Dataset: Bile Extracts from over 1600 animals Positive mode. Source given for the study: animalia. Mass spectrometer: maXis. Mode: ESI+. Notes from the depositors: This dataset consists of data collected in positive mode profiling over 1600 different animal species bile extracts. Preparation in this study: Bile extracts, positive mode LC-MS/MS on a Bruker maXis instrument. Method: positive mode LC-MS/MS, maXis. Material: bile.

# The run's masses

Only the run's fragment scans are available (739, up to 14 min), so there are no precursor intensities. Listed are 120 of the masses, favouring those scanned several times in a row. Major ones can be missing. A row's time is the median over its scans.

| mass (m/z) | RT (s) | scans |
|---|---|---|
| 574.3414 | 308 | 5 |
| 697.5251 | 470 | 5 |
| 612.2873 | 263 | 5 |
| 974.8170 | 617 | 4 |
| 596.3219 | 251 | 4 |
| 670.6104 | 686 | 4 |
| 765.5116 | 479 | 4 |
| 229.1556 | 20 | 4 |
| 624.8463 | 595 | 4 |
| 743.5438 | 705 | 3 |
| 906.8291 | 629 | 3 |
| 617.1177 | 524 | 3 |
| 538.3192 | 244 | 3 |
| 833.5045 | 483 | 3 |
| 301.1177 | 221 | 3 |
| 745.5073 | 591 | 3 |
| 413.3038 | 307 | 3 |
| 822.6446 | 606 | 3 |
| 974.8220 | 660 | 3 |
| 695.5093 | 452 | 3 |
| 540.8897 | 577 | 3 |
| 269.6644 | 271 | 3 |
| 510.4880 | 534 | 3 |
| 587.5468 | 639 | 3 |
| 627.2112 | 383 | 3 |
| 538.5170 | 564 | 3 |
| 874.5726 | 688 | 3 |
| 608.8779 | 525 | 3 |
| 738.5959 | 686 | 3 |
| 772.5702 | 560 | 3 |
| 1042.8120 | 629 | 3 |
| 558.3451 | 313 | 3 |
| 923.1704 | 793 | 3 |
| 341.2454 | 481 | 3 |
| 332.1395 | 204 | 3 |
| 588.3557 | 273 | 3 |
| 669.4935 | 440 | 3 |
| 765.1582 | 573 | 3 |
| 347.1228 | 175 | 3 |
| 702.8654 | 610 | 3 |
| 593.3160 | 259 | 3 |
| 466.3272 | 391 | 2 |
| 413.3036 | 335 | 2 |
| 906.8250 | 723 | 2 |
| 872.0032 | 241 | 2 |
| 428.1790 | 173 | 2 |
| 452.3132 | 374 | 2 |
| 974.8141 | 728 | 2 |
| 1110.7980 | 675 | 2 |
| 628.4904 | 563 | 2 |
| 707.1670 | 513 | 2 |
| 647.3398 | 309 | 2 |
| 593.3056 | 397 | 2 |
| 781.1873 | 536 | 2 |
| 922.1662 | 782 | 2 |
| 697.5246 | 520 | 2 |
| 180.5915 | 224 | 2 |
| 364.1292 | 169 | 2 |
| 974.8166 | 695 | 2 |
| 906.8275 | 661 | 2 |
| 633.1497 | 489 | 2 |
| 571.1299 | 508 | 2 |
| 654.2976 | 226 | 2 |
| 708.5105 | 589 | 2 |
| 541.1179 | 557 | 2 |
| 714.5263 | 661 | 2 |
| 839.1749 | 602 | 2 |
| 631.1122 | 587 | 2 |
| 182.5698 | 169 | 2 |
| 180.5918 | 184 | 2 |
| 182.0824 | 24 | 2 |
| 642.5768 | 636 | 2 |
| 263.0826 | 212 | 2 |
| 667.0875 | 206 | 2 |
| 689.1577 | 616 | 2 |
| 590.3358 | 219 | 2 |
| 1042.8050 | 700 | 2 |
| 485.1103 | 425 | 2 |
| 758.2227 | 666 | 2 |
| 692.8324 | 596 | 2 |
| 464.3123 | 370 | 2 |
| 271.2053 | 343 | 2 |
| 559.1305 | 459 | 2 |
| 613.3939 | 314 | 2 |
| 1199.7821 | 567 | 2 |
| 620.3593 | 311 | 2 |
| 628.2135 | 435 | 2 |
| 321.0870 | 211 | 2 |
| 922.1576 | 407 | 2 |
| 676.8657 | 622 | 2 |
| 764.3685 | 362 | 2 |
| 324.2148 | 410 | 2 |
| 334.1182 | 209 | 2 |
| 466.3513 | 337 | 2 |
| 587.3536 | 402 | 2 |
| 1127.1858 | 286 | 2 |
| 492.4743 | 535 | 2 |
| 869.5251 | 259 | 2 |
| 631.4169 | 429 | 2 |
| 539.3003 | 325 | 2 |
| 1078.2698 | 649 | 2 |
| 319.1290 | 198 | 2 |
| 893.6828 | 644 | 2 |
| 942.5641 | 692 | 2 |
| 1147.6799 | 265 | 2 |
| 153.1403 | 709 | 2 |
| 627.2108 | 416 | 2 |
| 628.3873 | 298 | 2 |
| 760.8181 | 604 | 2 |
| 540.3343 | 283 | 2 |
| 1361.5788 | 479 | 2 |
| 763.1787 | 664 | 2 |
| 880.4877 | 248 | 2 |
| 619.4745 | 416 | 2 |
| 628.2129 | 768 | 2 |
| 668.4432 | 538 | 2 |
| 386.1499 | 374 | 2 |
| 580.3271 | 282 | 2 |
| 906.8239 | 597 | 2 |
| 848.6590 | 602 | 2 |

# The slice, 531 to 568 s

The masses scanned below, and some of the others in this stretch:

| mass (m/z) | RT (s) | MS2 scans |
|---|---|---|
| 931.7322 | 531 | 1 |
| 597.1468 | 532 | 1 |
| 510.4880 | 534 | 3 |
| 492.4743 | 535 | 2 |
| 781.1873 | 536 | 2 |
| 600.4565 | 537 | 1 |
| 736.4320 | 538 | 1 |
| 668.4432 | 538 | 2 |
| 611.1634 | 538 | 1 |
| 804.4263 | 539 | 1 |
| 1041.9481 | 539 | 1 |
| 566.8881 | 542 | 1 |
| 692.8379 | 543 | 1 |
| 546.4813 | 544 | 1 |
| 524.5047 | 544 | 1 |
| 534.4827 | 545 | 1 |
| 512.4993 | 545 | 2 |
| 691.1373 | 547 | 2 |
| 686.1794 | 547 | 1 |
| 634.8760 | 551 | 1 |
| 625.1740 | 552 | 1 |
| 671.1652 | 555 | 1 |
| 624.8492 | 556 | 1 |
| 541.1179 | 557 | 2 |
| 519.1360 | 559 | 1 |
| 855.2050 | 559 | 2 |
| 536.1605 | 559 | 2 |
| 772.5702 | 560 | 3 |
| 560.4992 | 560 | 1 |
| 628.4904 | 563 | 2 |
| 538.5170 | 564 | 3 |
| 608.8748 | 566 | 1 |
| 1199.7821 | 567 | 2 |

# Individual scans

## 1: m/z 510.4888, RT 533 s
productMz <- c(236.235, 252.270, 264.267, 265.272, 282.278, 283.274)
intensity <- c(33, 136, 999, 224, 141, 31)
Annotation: [M+H]+ of Cer 18:1;O2/14:0, C32H63NO3 (rule-based lipid annotation).
Assigned peaks:
282.278 = C18H36NO+
264.267 = C18H34N+
252.270 = C17H34N+

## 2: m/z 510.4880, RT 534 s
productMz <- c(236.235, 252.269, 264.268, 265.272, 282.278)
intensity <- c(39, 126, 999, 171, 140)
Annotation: ceramide; Cer 18:1;O2/14:0; C32H63NO3; [M+H]+.
Assigned peaks:
282.278 = C18H36NO+
264.268 = C18H34N+
252.269 = C17H34N+

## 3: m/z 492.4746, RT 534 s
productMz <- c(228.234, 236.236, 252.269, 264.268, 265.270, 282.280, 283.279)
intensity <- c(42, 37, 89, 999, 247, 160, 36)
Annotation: Level 3: Cer 18:1;O2/14:0 | C32H63NO3 | [M+H-H2O]+.
Assigned peaks:
282.280 = C18H36NO+
264.268 = C18H34N+
252.269 = C17H34N+
228.234 = C14H30NO+

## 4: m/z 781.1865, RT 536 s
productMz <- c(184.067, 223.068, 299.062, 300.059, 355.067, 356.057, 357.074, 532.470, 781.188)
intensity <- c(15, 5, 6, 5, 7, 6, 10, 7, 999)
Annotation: Likely siloxane background ion. This scan alone may not settle the call.

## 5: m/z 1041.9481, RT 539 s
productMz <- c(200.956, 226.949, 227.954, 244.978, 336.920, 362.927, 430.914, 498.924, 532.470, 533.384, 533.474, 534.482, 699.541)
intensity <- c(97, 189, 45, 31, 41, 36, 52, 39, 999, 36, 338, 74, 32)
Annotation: Comes out with scan 3, and the two masses fit one molecule, C32H63NO3, as [M+H-H2O]+ there and [2M+Na]+ here. The ion is then C64H126N2NaO6+.

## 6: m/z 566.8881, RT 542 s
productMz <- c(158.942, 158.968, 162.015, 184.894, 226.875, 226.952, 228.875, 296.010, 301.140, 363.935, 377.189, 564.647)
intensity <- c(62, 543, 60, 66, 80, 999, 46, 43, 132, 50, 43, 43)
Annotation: Likely salt cluster ion. This scan alone may not settle the call.

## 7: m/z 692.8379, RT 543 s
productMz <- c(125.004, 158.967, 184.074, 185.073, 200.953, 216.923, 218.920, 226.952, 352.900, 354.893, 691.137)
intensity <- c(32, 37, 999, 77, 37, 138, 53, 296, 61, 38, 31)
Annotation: Likely inorganic or metal-containing ion. This scan alone may not settle the call.

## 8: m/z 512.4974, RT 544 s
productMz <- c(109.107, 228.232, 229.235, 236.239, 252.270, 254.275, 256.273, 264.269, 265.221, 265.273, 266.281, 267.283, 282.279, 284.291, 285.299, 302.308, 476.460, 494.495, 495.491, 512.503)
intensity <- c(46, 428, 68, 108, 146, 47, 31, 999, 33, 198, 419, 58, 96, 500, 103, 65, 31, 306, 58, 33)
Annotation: Likely formula C32H65NO3 ([M+H]+, ion C32H66NO3+).
Assigned peaks:
512.503 = C32H66NO3+ (precursor)
494.495 = C32H64NO2+
282.279 = C18H36NO+
266.281 = C18H36N+
264.269 = C18H34N+
252.270 = C17H34N+
236.239 = C16H30N+
228.232 = C14H30NO+

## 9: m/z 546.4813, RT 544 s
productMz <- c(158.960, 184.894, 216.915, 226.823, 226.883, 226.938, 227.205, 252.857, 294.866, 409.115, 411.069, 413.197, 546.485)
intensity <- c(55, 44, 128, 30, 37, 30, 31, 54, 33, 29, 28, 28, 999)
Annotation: Ion formula probably C33H65NNaO3+. This scan alone may not settle the call.

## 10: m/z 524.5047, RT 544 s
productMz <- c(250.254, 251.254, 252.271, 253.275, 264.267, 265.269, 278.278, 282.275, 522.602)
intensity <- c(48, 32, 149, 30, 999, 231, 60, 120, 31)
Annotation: Formula candidates: C33H66NO3+ 0.14. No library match.

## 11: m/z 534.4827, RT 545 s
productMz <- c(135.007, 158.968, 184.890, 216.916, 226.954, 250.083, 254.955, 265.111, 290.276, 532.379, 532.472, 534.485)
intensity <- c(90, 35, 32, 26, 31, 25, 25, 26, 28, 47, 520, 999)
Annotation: Comes out with scan 8, and together they fit one molecule, C32H65NO3, as [M+H]+ there and [M+Na]+ here. The ion is then C32H65NNaO3+.

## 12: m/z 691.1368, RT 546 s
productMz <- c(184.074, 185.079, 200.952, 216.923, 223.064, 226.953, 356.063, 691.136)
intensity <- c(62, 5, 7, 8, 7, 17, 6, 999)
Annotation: Likely inorganic or metal-containing ion.

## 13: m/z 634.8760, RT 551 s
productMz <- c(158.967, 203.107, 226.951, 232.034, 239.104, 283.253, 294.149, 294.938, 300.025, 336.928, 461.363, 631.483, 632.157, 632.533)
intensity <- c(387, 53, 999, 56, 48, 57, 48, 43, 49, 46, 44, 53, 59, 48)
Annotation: Likely salt cluster ion.

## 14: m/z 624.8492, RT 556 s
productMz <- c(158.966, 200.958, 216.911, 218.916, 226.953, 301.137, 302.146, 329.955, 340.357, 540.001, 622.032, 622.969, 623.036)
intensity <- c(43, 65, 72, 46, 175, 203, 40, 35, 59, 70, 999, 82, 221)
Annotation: Likely inorganic or metal-containing ion. This scan alone may not settle the call.

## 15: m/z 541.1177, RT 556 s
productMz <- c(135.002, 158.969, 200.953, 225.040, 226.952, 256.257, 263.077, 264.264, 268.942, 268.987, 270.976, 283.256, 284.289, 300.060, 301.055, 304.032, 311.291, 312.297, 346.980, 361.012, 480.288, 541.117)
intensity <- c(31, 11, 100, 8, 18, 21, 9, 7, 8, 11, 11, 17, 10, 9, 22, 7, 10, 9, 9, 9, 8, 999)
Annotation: Likely siloxane background ion. This scan alone may not settle the call.

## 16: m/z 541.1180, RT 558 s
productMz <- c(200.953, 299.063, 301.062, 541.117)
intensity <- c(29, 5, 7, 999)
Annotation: Likely siloxane background ion. This scan alone may not settle the call.

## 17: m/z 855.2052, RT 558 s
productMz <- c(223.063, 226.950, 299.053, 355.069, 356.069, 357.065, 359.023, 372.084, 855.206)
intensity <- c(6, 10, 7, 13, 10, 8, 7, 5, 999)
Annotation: Likely siloxane background ion.

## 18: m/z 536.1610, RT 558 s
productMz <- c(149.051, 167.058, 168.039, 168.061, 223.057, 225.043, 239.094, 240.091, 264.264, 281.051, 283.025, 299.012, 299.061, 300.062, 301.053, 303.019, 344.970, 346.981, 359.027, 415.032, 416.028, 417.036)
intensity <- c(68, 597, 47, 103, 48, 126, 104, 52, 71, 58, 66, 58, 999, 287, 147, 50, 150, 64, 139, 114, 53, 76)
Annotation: Likely siloxane background ion.

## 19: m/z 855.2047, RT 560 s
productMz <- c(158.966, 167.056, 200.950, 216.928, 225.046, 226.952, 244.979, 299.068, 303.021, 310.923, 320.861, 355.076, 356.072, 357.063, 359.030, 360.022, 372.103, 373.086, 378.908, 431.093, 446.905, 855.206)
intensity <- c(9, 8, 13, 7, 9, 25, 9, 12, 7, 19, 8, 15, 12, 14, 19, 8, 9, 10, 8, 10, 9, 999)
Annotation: Ion formula probably C42H40NaO18+. This scan alone may not settle the call.
Assigned peaks:
855.206 = C42H40NaO18+ (precursor)
167.056 = C5H11O6+

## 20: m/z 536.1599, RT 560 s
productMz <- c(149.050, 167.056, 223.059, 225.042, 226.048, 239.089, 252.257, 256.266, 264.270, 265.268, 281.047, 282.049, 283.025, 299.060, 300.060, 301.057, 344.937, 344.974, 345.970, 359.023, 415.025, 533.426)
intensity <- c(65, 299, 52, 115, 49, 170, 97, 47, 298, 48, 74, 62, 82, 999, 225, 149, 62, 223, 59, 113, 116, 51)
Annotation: Likely siloxane background ion.

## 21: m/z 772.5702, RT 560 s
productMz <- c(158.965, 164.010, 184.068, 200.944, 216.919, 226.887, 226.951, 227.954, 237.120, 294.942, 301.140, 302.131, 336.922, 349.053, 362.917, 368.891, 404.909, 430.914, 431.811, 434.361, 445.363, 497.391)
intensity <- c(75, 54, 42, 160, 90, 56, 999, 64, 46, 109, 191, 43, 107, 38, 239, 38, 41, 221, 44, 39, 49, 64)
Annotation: Ion formula probably C43H81NO8P+. The selected precursor is its M+2 isotope peak.

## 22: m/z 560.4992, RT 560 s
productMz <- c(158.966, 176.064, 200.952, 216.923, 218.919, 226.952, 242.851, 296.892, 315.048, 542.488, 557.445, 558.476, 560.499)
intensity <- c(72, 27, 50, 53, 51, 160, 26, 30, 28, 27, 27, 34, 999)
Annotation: Likely inorganic or metal-containing ion. This scan alone may not settle the call.

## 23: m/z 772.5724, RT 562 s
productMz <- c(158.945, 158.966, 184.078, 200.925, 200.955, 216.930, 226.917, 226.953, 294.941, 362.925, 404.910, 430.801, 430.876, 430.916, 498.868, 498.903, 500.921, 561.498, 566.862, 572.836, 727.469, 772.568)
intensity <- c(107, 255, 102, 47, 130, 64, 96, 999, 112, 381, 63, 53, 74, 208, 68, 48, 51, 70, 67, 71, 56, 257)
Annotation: Ion formula probably C43H81NO8P+. The selected precursor is its M+2 isotope peak.

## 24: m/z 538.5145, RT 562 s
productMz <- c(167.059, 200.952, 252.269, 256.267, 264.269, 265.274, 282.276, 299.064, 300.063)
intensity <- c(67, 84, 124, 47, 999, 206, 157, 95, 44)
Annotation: Tentatively the lipid Cer 34:1;O2 (C34H67NO3, [M+H]+). This scan alone may not settle the call.
Assigned peaks:
264.269 = C18H34N+
252.269 = C17H34N+

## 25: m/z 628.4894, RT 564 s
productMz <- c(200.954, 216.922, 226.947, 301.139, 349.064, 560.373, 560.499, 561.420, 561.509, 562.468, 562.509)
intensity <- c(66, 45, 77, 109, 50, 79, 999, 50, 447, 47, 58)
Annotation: Ion formula probably C37H67NNaO5+. This ion alone may not settle the call.
Assigned peaks:
301.139 = C16H22NaO4+

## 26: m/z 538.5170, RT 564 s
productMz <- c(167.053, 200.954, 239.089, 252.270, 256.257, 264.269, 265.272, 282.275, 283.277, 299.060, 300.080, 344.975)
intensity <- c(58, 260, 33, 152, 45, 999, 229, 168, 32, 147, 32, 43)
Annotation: Fragments are those of a ceramide. Mass fits Cer 18:1;O2/16:0, C34H67NO3, as [M+H]+.
Assigned peaks:
264.269 = C18H34N+
252.270 = C17H34N+

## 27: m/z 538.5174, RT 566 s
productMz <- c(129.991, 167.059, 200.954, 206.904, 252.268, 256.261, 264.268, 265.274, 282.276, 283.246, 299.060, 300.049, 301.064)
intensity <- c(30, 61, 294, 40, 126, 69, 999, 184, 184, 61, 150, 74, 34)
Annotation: The fragments point to ceramide: Cer 18:1;O2/16:0, C34H67NO3, [M+H]+.
Assigned peaks:
282.276 = C18H36NO+
264.268 = C18H34N+
256.261 = C16H34NO+
252.268 = C17H34N+

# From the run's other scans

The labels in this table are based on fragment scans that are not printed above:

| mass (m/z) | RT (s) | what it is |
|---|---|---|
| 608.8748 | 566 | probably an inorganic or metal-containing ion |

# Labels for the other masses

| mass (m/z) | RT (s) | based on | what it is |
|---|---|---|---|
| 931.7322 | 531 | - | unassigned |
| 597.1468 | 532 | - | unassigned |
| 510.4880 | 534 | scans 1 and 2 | Cer 18:1;O2/14:0, C32H63NO3 [M+H]+ |
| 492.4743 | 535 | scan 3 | Cer 18:1;O2/14:0, C32H63NO3 [M+H-H2O]+ |
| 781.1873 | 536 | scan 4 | probably a siloxane background ion |
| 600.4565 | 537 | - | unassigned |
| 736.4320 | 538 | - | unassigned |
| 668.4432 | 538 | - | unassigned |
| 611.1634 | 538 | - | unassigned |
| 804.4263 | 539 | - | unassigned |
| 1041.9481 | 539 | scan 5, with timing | probably [2M+Na]+ of the molecule that gives 492.4743 (Cer 18:1;O2/14:0) |
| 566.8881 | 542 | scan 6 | probably a salt cluster ion |
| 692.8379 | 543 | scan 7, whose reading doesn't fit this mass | unassigned |
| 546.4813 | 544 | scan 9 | tentatively C33H65NNaO3+ |
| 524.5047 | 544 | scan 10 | unassigned |
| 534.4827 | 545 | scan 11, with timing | probably [M+Na]+ of the molecule that gives 512.4993 (C32H65NO3) |
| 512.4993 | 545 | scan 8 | probably C32H65NO3 [M+H]+ |
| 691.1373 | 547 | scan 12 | probably an inorganic or metal-containing ion |
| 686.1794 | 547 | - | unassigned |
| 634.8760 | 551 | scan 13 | probably a salt cluster ion |
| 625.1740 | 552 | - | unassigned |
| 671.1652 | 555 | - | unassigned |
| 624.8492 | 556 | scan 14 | probably an inorganic or metal-containing ion |
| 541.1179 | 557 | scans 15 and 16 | probably a siloxane background ion |
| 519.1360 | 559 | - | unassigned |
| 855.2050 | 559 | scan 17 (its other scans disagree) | probably a siloxane background ion |
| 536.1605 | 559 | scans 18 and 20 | probably a siloxane background ion |
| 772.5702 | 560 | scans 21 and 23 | perhaps an isotope peak of C43H81NO8P+ |
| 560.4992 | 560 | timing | probably [M+Na]+ of the molecule that gives 538.5170 (Cer 18:1;O2/16:0) |
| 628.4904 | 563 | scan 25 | tentatively C37H67NNaO5+ |
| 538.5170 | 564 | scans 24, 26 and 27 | Cer 18:1;O2/16:0, C34H67NO3 [M+H]+ |
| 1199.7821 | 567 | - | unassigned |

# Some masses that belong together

- At 535 s, 2 masses probably come from one molecule, Cer 18:1;O2/14:0 (C32H63NO3): 492.4743 [M+H-H2O]+ and 1041.9481 [2M+Na]+.
- At 545 s, 2 masses probably come from one molecule, C32H65NO3: 512.4993 [M+H]+ and 534.4827 [M+Na]+.
- At 564 s, 2 masses probably come from one molecule, Cer 18:1;O2/16:0 (C34H67NO3): 538.5170 [M+H]+ and 560.4992 [M+Na]+.